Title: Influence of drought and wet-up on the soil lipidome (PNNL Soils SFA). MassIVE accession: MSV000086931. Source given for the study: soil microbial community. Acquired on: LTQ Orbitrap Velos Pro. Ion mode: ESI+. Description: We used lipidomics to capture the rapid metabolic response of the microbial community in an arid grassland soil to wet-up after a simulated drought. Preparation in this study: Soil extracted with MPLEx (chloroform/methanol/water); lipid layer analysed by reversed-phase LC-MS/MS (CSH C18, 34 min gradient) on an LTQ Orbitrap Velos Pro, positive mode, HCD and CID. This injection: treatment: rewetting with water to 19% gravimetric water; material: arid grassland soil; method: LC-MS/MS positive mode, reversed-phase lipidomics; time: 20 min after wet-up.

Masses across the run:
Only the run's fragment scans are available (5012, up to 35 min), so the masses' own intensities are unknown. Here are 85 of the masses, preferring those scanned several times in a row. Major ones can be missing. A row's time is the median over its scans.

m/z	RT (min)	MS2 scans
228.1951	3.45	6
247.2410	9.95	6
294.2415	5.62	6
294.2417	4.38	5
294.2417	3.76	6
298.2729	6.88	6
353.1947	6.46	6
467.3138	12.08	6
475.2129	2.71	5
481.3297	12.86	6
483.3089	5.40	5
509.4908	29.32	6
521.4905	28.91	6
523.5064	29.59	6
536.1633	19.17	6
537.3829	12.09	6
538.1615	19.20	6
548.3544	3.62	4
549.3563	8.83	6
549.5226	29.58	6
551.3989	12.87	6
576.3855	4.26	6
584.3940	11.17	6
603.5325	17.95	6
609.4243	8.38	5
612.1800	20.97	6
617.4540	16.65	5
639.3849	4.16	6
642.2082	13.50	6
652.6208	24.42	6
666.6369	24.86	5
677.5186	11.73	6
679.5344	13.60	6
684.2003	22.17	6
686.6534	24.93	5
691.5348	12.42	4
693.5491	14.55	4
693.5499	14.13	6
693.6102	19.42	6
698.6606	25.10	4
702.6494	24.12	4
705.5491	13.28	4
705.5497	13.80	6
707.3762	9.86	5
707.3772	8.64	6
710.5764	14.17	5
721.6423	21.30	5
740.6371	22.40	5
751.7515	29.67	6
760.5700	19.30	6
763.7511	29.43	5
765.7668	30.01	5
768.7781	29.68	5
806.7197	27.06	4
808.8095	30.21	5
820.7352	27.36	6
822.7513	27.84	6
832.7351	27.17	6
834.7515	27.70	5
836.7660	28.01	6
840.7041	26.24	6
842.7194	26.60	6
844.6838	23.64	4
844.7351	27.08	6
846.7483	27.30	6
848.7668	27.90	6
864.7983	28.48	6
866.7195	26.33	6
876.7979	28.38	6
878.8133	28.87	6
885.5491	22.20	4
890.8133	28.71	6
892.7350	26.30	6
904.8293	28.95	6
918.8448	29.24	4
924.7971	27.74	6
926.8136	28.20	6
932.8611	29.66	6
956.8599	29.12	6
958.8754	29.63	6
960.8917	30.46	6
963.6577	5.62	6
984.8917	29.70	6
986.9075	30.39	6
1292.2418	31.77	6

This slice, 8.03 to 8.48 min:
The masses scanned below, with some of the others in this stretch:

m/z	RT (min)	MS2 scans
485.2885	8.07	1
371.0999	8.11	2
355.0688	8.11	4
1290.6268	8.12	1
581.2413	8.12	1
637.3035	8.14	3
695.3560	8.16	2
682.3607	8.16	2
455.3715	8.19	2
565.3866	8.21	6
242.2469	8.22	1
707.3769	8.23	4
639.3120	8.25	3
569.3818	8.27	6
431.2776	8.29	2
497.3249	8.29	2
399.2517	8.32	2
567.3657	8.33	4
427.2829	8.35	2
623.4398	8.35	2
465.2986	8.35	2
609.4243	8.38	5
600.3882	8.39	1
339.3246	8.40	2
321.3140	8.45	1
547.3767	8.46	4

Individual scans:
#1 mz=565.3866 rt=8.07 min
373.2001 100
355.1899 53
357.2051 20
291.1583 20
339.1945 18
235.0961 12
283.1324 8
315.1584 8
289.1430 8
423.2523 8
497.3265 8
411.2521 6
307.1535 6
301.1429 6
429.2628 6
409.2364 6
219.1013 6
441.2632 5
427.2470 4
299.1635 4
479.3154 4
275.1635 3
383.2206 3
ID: Tentative composition C36H53O5+. Class: Prenol lipids.
Fragment ions:
  219.1013: C13H15O3+
  235.0961: C13H15O4+
  283.1324: C18H19O3+
  289.1430: C17H21O4+
  291.1583: C17H23O4+
  301.1429: C18H21O4+
  307.1535: C17H23O5+
  315.1584: C19H23O4+
  339.1945: C22H27O3+
  355.1899: C22H27O4+
  357.2051: C22H29O4+
  373.2001: C22H29O5+
  409.2364: C26H33O4+
  411.2521: C26H35O4+
  423.2523: C27H35O4+
  427.2470: C26H35O5+
  429.2628: C26H37O5+
  441.2632: C27H37O5+
  497.3265: C31H45O5+ loss of C5H8

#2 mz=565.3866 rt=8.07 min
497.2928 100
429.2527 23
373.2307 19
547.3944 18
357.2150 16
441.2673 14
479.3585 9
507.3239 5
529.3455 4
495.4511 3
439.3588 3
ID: Tentative composition C36H53O5+. A better scan would help confirm this. Much of the strong signal is not assigned to this ion.

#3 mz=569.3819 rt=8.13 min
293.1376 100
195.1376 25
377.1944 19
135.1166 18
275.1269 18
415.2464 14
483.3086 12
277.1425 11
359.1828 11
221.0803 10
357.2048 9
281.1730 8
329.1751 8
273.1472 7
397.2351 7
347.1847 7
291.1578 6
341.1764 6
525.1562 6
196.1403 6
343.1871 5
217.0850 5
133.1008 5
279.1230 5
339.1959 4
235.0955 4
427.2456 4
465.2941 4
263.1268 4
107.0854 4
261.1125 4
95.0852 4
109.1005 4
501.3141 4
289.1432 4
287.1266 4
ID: C35H53O6+; most likely C35H52O6 as [M+H]+. No structure assigned.
Fragment ions:
  107.0854: C8H11+
  133.1008: C10H13+
  135.1166: C10H15+
  195.1376: C12H19O2+
  217.0850: C13H13O3+
  221.0803: C12H13O4+
  235.0955: C13H15O4+
  263.1268: C15H19O4+
  273.1472: C17H21O3+
  275.1269: C16H19O4+
  277.1425: C16H21O4+
  279.1230: C15H19O5+
  281.1730: C16H25O4+
  291.1578: C17H23O4+
  293.1376: C16H21O5+
  329.1751: C20H25O4+
  339.1959: C22H27O3+
  347.1847: C20H27O5+
  357.2048: C22H29O4+
  359.1828: C21H27O5+
  377.1944: C21H29O6+
  397.2351: C25H33O4+
  415.2464: C25H35O5+
  427.2456: C26H35O5+
  483.3086: C30H43O5+ loss of C5H10O

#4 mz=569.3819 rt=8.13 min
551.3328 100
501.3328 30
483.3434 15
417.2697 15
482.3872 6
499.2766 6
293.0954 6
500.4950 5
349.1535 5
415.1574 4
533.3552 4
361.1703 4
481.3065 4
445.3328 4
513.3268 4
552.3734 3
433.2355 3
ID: The ion is C35H53O6+. A better scan would help confirm this. Much of the strong signal is not assigned to this ion.

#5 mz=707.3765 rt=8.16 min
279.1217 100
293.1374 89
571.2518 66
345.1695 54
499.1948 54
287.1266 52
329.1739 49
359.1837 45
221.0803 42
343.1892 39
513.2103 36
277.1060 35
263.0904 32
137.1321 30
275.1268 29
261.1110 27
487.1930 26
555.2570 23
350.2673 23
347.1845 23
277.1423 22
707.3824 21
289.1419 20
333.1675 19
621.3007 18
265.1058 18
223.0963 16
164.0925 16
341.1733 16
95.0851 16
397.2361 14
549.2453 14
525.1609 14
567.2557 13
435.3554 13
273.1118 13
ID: Tentative formulas, best first: C41H55O10+ 0.70. The first would be C41H54O10 as [M+H]+. If C41H55O10+: fragments: 621.3007 C36H45O9+, 571.2518 C31H39O10+, 567.2557 C32H39O9+, 555.2570 C31H39O9+, 549.2453 C32H37O8+, 513.2103 C28H33O9+, 499.1948 C27H31O9+, 487.1930 C26H31O9+, 397.2361 C25H33O4+, 359.1837 C21H27O5+, 347.1845 C20H27O5+, 345.1695 C20H25O5+, 343.1892 C21H27O4+, 341.1733 C21H25O4+, 333.1675 C19H25O5+, 329.1739 C20H25O4+, 293.1374 C16H21O5+, 289.1419 C17H21O4+, 287.1266 C17H19O4+, 279.1217 C15H19O5+, 277.1423 C16H21O4+, 277.1060 C15H17O5+, 275.1268 C16H19O4+, 273.1118 C16H17O4+, 265.1058 C14H17O5+, 263.0904 C14H15O5+, 261.1110 C15H17O4+, 223.0963 C12H15O4+, 221.0803 C12H13O4+, 137.1321 C10H17+, 95.0851 C7H11+.

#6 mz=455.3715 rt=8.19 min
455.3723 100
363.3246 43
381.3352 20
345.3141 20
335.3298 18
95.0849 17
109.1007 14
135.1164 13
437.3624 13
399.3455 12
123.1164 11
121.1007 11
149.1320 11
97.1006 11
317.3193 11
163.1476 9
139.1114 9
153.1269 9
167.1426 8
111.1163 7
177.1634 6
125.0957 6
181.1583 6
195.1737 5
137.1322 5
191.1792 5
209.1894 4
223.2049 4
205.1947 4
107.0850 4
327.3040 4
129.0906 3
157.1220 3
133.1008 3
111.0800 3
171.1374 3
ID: Tentative composition C27H51O5+.
Fragment ions:
  95.0849: C7H11+
  97.1006: C7H13+
  107.0850: C8H11+
  109.1007: C8H13+
  111.0800: C7H11O+
  111.1163: C8H15+
  121.1007: C9H13+
  123.1164: C9H15+
  125.0957: C8H13O+
  129.0906: C7H13O2+
  133.1008: C10H13+
  135.1164: C10H15+
  137.1322: C10H17+
  139.1114: C9H15O+
  149.1320: C11H17+
  153.1269: C10H17O+
  157.1220: C9H17O2+
  163.1476: C12H19+
  167.1426: C11H19O+
  171.1374: C10H19O2+
  177.1634: C13H21+
  181.1583: C12H21O+
  191.1792: C14H23+
  195.1737: C13H23O+
  205.1947: C15H25+
  209.1894: C14H25O+
  223.2049: C15H27O+
  317.3193: C23H41+
  327.3040: C24H39+
  335.3298: C23H43O+
  345.3141: C24H41O+
  363.3246: C24H43O2+ loss of C3H8O3
  381.3352: C24H45O3+ loss of C3H6O2
  399.3455: C24H47O4+ loss of C3H4O
  437.3624: C27H49O4+ loss of H2O
  455.3723: precursor

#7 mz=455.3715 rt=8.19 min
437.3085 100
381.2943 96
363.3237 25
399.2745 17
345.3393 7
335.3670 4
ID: Tentative composition C27H51O5+. A better scan would help confirm this. Much of the strong signal is not assigned to this ion.

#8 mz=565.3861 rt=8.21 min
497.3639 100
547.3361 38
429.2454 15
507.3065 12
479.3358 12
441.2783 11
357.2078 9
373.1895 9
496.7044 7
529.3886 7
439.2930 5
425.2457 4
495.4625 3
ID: Tentative composition C36H53O5+. A better scan would help confirm this.

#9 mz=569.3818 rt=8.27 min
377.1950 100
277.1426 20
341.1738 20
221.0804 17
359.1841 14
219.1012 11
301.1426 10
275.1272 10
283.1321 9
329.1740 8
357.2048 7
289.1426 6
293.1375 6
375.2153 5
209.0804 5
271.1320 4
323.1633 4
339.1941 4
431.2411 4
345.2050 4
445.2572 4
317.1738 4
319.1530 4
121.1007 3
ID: C35H53O6+; most likely C35H52O6 as [M+H]+. No structure assigned.
Fragment ions:
  209.0804: C11H13O4+
  219.1012: C13H15O3+
  221.0804: C12H13O4+
  271.1320: C17H19O3+
  275.1272: C16H19O4+
  277.1426: C16H21O4+
  283.1321: C18H19O3+
  289.1426: C17H21O4+
  293.1375: C16H21O5+
  301.1426: C18H21O4+
  323.1633: C21H23O3+
  329.1740: C20H25O4+
  339.1941: C22H27O3+
  341.1738: C21H25O4+
  357.2048: C22H29O4+
  359.1841: C21H27O5+
  375.2153: C22H31O5+
  377.1950: C21H29O6+
  431.2411: C25H35O6+

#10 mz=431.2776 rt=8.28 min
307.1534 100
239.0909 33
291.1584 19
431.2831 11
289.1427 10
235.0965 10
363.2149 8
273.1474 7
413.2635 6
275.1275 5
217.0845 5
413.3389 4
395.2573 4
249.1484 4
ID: The ion is C26H39O5+.
Fragment ions:
  217.0845: C13H13O3+
  235.0965: C13H15O4+
  239.0909: C12H15O5+
  273.1474: C17H21O3+
  275.1275: C16H19O4+
  289.1427: C17H21O4+
  291.1584: C17H23O4+
  307.1534: C17H23O5+
  363.2149: C21H31O5+ loss of C5H8

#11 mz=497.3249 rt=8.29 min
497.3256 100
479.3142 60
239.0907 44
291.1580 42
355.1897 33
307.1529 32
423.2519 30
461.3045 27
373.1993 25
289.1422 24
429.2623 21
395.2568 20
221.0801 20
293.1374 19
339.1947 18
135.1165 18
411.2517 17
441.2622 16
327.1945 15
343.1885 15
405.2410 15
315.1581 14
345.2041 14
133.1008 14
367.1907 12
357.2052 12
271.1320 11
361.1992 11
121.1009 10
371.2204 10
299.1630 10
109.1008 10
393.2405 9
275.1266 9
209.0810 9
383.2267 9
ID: The ion is C31H45O5+.
Fragment ions:
  109.1008: C8H13+
  121.1009: C9H13+
  133.1008: C10H13+
  135.1165: C10H15+
  209.0810: C11H13O4+
  221.0801: C12H13O4+
  239.0907: C12H15O5+
  271.1320: C17H19O3+
  275.1266: C16H19O4+
  289.1422: C17H21O4+
  291.1580: C17H23O4+
  293.1374: C16H21O5+
  299.1630: C19H23O3+
  307.1529: C17H23O5+
  315.1581: C19H23O4+
  327.1945: C21H27O3+
  339.1947: C22H27O3+
  343.1885: C21H27O4+
  345.2041: C21H29O4+
  355.1897: C22H27O4+
  357.2052: C22H29O4+
  361.1992: C21H29O5+
  367.1907: C23H27O4+
  371.2204: C23H31O4+
  373.1993: C22H29O5+
  393.2405: C26H33O3+
  395.2568: C26H35O3+
  411.2517: C26H35O4+ loss of C5H10O
  423.2519: C27H35O4+ loss of C4H10O
  429.2623: C26H37O5+ loss of C5H8
  441.2622: C27H37O5+ loss of C4H8
  461.3045: C31H41O3+ loss of 2 H2O
  479.3142: C31H43O4+ loss of H2O
  497.3256: precursor

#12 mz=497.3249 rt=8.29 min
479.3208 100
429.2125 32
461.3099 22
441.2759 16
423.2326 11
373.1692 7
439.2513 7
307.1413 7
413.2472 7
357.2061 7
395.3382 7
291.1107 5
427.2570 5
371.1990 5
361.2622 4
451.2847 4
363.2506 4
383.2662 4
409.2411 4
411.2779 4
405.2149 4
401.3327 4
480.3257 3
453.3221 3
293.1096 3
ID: The ion is C31H45O5+. A better scan would help confirm this.

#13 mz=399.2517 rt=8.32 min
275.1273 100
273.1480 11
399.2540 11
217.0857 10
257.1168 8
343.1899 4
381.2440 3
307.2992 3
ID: The ion is C25H35O4+.
Fragment ions:
  217.0857: C13H13O3+
  257.1168: C16H17O3+
  273.1480: C17H21O3+
  275.1273: C16H19O4+
  343.1899: C21H27O4+ loss of C4H8
  399.2540: precursor

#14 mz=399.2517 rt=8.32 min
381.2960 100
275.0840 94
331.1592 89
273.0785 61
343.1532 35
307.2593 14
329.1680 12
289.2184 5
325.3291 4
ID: The ion is C25H35O4+. A better scan would help confirm this. Much of the strong signal is not assigned to this ion.

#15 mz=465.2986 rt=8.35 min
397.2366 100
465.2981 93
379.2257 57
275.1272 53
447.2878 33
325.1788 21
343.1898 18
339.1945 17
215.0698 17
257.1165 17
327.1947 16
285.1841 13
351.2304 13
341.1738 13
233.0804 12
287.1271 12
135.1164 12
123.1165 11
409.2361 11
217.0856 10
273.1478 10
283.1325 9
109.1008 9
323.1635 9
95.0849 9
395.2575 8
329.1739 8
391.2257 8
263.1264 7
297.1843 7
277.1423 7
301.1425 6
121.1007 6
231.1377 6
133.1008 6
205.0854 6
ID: Tentative composition C30H41O4+.
Fragment ions:
  95.0849: C7H11+
  109.1008: C8H13+
  121.1007: C9H13+
  123.1165: C9H15+
  133.1008: C10H13+
  135.1164: C10H15+
  205.0854: C12H13O3+
  215.0698: C13H11O3+
  217.0856: C13H13O3+
  231.1377: C15H19O2+
  233.0804: C13H13O4+
  257.1165: C16H17O3+
  263.1264: C15H19O4+
  273.1478: C17H21O3+
  275.1272: C16H19O4+
  277.1423: C16H21O4+
  283.1325: C18H19O3+
  285.1841: C19H25O2+
  287.1271: C17H19O4+
  297.1843: C20H25O2+
  301.1425: C18H21O4+
  323.1635: C21H23O3+
  325.1788: C21H25O3+
  327.1947: C21H27O3+
  329.1739: C20H25O4+
  339.1945: C22H27O3+
  341.1738: C21H25O4+
  343.1898: C21H27O4+
  351.2304: C24H31O2+
  379.2257: C25H31O3+ loss of C5H10O
  391.2257: C26H31O3+ loss of C4H10O
  395.2575: C26H35O3+ loss of C4H6O
  397.2366: C25H33O4+ loss of C5H8
  409.2361: C26H33O4+ loss of C4H8
  447.2878: C30H39O3+ loss of H2O
  465.2981: precursor

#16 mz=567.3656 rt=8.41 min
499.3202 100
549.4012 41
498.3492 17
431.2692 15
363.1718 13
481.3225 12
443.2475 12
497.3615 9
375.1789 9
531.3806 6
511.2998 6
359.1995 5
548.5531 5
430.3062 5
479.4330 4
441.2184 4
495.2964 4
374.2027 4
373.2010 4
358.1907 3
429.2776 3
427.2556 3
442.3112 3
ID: Tentative composition C35H51O6+. A better scan would help confirm this.

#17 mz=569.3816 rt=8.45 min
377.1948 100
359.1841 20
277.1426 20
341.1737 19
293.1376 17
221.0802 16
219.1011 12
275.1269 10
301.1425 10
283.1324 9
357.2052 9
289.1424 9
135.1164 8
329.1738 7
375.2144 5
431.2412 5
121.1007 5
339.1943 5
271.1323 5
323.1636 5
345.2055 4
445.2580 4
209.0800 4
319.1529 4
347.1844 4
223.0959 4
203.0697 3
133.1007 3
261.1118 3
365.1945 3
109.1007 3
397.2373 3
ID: C35H53O6+; most likely C35H52O6 as [M+H]+. No structure assigned.
Fragment ions:
  121.1007: C9H13+
  135.1164: C10H15+
  209.0800: C11H13O4+
  219.1011: C13H15O3+
  221.0802: C12H13O4+
  271.1323: C17H19O3+
  275.1269: C16H19O4+
  277.1426: C16H21O4+
  283.1324: C18H19O3+
  289.1424: C17H21O4+
  293.1376: C16H21O5+
  301.1425: C18H21O4+
  323.1636: C21H23O3+
  329.1738: C20H25O4+
  339.1943: C22H27O3+
  341.1737: C21H25O4+
  345.2055: C21H29O4+
  357.2052: C22H29O4+
  359.1841: C21H27O5+
  375.2144: C22H31O5+
  377.1948: C21H29O6+
  431.2412: C25H35O6+
  445.2580: C26H37O6+

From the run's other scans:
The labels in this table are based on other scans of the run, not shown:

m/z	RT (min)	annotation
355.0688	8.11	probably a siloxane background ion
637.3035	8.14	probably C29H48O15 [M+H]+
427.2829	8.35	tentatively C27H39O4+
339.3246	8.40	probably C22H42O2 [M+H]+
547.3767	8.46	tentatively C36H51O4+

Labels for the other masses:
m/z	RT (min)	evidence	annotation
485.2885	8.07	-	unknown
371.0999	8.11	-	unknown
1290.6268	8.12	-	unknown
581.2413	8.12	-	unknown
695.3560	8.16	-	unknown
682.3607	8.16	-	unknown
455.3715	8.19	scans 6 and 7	tentatively C27H51O5+
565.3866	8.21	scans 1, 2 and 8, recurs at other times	tentatively C36H53O5+ (perhaps background, or a peak's tail)
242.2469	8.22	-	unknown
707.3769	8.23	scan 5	unknown
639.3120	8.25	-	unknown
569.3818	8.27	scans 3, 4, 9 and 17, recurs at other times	probably C35H52O6 [M+H]+ (perhaps background, or a peak's tail)
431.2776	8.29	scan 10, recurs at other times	C26H39O5+ (perhaps background, or a peak's tail)
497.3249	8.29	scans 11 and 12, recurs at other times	C31H45O5+ (perhaps background, or a peak's tail)
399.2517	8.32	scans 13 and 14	C25H35O4+
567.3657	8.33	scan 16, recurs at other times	tentatively C35H51O6+ (perhaps background, or a peak's tail)
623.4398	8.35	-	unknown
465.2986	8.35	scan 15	tentatively C30H41O4+
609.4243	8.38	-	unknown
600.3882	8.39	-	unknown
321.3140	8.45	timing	probably [M+H-H2O]+ of the molecule that gives 339.3246 (C22H42O2)

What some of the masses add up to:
- At 8.40 min, 2 masses probably come from one molecule, C22H42O2: 339.3246 [M+H]+ and 321.3140 [M+H-H2O]+.